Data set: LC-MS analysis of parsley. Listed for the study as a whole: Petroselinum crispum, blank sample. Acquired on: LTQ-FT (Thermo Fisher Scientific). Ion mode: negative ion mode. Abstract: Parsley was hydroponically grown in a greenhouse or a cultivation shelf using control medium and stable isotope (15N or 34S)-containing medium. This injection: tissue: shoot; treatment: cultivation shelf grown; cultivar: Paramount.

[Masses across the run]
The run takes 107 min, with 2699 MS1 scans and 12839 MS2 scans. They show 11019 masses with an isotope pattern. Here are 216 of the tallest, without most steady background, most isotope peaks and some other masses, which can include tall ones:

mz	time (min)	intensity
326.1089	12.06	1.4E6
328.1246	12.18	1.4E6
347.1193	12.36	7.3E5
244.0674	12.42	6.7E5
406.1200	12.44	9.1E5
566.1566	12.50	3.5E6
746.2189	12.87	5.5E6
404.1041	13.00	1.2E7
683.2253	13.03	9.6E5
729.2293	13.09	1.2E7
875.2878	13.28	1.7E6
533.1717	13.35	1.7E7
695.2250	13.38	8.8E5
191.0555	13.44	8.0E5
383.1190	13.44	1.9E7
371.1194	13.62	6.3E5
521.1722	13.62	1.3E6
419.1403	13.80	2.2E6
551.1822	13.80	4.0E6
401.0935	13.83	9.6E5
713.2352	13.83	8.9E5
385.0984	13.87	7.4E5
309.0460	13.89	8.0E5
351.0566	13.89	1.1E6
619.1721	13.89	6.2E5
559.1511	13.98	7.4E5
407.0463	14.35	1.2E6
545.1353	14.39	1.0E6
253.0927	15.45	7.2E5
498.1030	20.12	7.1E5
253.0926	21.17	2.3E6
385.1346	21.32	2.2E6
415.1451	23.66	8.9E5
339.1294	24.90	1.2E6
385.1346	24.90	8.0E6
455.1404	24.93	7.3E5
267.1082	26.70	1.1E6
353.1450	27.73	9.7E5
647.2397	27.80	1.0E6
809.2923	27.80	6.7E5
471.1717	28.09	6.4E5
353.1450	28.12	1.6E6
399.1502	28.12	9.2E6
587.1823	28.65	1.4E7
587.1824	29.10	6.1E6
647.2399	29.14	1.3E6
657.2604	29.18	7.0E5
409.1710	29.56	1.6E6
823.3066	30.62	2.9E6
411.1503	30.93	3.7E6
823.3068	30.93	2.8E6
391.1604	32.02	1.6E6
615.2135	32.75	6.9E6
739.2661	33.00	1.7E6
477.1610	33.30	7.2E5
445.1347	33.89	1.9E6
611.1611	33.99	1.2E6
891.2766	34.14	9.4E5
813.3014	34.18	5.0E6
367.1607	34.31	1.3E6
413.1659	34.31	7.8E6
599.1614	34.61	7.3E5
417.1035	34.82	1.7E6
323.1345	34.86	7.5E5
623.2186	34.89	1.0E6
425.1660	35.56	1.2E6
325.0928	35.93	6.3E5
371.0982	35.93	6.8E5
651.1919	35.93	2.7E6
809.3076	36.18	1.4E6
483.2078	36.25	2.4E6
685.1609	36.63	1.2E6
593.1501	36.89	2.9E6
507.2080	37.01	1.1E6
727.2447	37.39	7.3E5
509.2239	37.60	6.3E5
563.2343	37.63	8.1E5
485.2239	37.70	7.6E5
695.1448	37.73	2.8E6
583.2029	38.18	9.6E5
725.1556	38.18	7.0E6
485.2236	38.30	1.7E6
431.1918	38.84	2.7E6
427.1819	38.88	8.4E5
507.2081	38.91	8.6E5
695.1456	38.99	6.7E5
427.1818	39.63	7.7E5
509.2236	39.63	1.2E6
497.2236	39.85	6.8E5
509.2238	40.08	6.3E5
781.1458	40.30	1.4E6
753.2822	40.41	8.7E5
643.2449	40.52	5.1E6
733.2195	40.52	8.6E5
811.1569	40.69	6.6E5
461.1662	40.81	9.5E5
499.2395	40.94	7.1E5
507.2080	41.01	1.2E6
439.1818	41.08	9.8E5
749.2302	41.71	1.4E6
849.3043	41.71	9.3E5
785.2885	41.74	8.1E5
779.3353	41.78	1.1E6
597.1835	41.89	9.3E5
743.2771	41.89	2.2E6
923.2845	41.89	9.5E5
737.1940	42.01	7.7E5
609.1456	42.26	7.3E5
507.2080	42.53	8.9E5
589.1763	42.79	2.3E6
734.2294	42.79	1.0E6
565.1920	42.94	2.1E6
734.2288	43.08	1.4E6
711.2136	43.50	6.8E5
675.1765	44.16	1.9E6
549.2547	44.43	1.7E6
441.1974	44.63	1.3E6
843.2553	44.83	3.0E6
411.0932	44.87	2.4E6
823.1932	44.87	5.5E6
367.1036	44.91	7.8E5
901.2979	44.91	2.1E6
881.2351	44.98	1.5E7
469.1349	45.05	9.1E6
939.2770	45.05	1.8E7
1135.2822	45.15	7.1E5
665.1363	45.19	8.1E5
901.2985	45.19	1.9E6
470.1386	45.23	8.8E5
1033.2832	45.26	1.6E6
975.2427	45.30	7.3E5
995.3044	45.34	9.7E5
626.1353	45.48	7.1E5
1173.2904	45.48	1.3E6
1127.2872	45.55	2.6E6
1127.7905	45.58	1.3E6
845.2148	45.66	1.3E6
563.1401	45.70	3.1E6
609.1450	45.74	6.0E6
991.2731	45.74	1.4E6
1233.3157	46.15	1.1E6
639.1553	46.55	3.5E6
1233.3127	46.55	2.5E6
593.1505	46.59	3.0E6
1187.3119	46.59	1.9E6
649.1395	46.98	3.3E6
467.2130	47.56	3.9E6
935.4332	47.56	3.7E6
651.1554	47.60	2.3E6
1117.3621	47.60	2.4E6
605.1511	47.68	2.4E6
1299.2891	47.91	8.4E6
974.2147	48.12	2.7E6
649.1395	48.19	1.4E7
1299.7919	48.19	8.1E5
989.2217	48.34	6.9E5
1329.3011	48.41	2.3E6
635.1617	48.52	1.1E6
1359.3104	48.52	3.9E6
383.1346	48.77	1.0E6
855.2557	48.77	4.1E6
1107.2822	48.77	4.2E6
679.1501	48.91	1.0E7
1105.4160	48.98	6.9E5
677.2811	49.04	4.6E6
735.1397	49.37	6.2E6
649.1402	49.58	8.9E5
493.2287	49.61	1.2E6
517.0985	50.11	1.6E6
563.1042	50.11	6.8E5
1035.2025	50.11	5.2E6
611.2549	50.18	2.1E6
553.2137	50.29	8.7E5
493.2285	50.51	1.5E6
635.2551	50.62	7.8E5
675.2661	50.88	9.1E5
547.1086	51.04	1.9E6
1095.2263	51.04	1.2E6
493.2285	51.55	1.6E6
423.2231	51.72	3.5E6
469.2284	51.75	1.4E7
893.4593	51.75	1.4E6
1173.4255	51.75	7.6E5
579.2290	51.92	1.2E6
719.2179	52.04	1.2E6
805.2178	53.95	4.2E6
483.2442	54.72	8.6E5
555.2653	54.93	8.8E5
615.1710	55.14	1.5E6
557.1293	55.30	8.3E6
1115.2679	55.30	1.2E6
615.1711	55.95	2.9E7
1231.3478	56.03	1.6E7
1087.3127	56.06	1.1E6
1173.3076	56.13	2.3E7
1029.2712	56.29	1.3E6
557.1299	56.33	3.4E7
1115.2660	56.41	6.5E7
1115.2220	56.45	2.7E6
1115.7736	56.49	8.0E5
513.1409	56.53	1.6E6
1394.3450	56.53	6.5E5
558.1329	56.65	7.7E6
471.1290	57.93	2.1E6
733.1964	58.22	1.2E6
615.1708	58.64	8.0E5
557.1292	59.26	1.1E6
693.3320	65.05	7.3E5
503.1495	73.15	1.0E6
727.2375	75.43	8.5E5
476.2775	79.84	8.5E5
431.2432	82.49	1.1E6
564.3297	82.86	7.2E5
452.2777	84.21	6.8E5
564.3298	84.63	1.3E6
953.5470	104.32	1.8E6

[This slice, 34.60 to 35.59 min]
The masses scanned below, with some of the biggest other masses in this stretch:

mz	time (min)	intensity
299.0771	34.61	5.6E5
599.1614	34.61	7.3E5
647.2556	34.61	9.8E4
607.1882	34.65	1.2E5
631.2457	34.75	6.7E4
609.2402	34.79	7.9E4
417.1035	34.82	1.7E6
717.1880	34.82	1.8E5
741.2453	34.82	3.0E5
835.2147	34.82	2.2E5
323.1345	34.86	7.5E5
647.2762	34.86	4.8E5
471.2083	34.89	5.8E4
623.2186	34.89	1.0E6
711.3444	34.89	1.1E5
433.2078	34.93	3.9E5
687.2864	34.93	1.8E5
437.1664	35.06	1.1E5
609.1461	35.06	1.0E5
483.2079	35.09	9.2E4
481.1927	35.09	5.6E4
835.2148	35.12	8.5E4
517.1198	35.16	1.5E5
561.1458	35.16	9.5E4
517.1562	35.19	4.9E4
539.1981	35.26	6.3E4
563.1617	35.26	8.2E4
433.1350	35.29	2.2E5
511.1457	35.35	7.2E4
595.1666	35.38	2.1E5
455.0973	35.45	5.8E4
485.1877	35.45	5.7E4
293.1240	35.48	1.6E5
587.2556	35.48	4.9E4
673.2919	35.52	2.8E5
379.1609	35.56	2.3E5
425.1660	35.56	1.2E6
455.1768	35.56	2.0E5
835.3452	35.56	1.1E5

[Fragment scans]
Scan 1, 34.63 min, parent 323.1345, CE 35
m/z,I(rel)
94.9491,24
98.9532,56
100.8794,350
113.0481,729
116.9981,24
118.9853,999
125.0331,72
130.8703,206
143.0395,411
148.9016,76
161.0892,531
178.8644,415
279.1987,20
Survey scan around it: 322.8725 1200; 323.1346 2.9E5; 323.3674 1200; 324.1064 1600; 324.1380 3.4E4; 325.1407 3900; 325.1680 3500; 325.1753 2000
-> The ion is C13H23O9-. This scan alone may not settle the call. Some main peaks are unassigned, so the spectrum may be mixed.

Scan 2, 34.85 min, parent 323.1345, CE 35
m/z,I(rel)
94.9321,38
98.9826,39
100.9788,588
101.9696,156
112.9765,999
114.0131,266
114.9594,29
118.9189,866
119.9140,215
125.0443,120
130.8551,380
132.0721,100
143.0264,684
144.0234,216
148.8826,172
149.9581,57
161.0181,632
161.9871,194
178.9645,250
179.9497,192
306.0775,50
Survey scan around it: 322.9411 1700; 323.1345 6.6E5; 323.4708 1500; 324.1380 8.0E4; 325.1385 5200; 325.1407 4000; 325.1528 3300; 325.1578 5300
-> The ion is C13H23O9-. This scan alone may not settle the call. Some main peaks are unassigned, so the spectrum may be mixed.

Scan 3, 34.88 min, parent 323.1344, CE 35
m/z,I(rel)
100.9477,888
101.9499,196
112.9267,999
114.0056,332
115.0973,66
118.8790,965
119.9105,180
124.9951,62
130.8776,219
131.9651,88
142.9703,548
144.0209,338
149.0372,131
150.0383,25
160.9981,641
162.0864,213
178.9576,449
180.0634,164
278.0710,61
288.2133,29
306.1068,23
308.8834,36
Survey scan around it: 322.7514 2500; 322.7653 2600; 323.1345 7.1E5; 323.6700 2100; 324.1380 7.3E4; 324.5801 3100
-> The ion is C13H23O9-. This scan alone may not settle the call. Some main peaks are unassigned, so the spectrum may be mixed.

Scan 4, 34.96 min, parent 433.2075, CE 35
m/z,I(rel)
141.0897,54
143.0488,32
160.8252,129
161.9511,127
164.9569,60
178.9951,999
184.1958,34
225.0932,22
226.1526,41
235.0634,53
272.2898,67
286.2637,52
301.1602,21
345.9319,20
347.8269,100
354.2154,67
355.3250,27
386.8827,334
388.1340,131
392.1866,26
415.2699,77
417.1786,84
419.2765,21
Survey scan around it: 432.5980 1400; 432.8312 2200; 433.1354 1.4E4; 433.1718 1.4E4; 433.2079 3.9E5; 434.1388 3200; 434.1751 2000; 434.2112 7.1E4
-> Tentative composition C20H33O10-. Some main peaks are unassigned, so the spectrum may be mixed.

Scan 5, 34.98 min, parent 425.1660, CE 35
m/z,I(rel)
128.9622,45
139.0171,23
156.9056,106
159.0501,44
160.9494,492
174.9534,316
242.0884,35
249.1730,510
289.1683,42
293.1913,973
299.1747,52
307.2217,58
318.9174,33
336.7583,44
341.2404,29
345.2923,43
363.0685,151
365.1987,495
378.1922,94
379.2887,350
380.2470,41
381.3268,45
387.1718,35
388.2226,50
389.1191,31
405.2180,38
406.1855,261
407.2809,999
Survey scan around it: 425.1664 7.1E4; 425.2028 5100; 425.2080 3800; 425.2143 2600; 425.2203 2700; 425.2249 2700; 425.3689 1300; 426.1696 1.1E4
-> Tentative composition C17H29O12-. This scan alone may not settle the call. Some main peaks are unassigned, so the spectrum may be mixed.

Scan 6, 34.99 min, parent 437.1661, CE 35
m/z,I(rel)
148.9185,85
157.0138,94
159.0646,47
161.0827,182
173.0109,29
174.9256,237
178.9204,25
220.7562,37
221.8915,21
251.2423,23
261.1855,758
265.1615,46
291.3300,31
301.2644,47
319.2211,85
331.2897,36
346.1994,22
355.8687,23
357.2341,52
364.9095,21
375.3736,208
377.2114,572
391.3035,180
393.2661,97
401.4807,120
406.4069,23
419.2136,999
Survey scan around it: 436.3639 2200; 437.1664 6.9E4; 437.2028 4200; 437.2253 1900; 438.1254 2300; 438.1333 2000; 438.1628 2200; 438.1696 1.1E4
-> Tentative composition C18H29O12-. Some main peaks are unassigned, so the spectrum may be mixed.

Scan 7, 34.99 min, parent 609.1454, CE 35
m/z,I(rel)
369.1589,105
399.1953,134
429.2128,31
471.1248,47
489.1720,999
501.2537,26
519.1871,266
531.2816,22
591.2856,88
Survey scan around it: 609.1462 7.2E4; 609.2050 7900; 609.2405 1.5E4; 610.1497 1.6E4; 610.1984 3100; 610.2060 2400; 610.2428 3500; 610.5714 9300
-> The ion is C27H29O16-. This scan alone may not settle the call.

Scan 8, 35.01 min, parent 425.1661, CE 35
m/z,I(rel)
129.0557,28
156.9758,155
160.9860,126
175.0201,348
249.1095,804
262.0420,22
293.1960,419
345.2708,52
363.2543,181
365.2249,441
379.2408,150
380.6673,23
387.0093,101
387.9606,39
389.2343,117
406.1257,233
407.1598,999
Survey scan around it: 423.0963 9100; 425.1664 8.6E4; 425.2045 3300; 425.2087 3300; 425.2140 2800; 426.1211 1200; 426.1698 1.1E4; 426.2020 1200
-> Tentative composition C17H29O12-. This scan alone may not settle the call. Some main peaks are unassigned, so the spectrum may be mixed.

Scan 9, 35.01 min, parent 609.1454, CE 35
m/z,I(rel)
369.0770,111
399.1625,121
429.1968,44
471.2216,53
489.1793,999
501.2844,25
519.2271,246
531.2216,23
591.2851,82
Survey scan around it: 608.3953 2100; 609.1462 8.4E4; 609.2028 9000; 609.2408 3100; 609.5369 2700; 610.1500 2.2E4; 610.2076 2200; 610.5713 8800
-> The ion is C27H29O16-. This scan alone may not settle the call.

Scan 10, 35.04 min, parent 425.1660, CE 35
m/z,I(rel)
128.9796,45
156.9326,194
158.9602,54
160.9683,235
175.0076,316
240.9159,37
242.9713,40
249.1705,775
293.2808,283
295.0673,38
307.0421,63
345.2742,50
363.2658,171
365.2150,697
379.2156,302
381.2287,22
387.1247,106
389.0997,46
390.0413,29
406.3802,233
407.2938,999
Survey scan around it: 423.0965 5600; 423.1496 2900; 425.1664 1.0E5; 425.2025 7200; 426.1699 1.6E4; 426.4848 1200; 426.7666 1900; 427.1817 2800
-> Tentative composition C17H29O12-. This scan alone may not settle the call. Some main peaks are unassigned, so the spectrum may be mixed.

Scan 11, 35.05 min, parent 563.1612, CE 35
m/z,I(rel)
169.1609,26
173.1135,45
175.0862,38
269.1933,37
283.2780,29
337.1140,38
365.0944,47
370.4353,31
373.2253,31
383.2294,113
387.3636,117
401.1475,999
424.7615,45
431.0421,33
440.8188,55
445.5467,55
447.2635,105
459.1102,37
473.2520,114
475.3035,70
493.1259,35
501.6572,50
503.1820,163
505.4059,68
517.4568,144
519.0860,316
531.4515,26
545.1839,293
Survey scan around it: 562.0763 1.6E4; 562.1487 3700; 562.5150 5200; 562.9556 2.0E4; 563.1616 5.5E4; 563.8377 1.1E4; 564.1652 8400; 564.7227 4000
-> Tentative composition C23H31O16-. Some main peaks are unassigned, so the spectrum may be mixed.

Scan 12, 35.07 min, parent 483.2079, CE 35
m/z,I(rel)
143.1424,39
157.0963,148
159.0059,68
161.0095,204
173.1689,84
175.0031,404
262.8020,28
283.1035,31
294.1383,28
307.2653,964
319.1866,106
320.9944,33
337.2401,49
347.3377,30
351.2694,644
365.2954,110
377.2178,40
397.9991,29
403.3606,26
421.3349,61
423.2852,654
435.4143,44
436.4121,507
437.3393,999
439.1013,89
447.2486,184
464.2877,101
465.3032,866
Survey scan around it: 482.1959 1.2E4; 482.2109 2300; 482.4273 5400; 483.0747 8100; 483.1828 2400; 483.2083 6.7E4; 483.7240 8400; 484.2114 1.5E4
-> The ion is C20H35O13-. This scan alone may not settle the call. Some main peaks are unassigned, so the spectrum may be mixed.

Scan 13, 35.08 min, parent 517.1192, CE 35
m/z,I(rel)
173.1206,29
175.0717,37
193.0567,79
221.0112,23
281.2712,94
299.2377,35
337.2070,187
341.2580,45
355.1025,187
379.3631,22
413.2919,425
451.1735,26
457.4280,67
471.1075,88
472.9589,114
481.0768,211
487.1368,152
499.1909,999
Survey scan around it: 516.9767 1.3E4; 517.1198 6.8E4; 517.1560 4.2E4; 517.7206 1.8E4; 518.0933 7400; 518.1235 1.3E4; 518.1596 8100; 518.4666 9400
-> Tentative composition C21H25O15-. Some main peaks are unassigned, so the spectrum may be mixed. The spectrum may be mixed.

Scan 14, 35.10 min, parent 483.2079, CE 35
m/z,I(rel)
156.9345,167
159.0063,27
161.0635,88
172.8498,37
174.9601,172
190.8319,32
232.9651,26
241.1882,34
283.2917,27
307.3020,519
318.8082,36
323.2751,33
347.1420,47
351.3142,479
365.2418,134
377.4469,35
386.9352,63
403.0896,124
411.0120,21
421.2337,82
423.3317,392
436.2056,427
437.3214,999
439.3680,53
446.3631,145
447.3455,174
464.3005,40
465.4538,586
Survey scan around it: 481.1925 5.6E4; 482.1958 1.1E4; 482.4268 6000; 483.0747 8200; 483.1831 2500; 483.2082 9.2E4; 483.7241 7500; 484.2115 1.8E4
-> The ion is C20H35O13-. This scan alone may not settle the call. Some main peaks are unassigned, so the spectrum may be mixed.

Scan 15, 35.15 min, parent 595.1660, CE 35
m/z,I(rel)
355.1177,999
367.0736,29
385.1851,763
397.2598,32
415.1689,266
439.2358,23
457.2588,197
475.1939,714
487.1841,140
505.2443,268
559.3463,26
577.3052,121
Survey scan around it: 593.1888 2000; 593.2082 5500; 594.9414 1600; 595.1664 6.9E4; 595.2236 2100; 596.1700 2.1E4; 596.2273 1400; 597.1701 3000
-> Tentative composition C27H31O15-.

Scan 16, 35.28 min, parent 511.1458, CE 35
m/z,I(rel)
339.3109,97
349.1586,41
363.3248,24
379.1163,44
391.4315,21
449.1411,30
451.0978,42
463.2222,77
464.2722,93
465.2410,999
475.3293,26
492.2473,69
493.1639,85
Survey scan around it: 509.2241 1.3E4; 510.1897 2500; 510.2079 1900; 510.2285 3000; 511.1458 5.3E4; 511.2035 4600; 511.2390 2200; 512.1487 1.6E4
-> Tentative composition C23H27O13-. Some main peaks are unassigned, so the spectrum may be mixed.

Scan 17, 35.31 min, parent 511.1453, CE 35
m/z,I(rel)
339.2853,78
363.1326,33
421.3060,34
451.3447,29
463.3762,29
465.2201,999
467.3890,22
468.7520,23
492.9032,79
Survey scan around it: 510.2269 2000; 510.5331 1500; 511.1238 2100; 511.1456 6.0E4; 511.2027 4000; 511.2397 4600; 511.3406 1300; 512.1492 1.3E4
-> Tentative composition C23H27O13-. Some main peaks are unassigned, so the spectrum may be mixed.

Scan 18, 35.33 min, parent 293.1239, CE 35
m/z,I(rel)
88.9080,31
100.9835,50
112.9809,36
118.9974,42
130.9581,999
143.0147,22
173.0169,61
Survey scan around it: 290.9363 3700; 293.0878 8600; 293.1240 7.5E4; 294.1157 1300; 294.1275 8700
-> The ion is C12H21O8-. This scan alone may not settle the call. Some main peaks are unassigned, so the spectrum may be mixed.

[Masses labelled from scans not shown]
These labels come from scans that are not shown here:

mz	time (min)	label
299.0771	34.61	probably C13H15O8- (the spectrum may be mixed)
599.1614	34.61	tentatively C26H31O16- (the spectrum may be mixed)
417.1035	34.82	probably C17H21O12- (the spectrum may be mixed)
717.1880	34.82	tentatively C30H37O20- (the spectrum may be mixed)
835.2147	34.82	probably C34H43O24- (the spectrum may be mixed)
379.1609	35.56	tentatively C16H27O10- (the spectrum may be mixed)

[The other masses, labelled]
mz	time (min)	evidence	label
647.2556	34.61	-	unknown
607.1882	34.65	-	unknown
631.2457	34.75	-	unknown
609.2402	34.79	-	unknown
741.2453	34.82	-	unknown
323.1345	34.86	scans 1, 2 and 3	probably C13H23O9- (the spectrum may be mixed)
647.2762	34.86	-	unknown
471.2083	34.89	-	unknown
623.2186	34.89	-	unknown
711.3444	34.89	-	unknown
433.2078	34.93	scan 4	tentatively C20H33O10- (the spectrum may be mixed)
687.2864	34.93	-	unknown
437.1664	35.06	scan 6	tentatively C18H29O12- (the spectrum may be mixed)
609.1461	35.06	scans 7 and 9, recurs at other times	probably C27H29O16- (perhaps background, or a peak's tail)
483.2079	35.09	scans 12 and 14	probably C20H35O13- (the spectrum may be mixed)
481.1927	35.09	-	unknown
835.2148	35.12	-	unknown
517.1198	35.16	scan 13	tentatively C21H25O15- (the spectrum may be mixed)
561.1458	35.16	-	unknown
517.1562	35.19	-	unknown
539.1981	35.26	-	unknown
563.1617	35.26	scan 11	tentatively C23H31O16- (the spectrum may be mixed)
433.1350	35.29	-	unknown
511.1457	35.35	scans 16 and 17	tentatively C23H27O13- (the spectrum may be mixed)
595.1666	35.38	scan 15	tentatively C27H31O15-
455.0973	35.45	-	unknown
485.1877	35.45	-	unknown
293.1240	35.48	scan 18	probably C12H21O8- (the spectrum may be mixed)
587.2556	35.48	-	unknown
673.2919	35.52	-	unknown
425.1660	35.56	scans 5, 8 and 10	tentatively C17H29O12- (the spectrum may be mixed)
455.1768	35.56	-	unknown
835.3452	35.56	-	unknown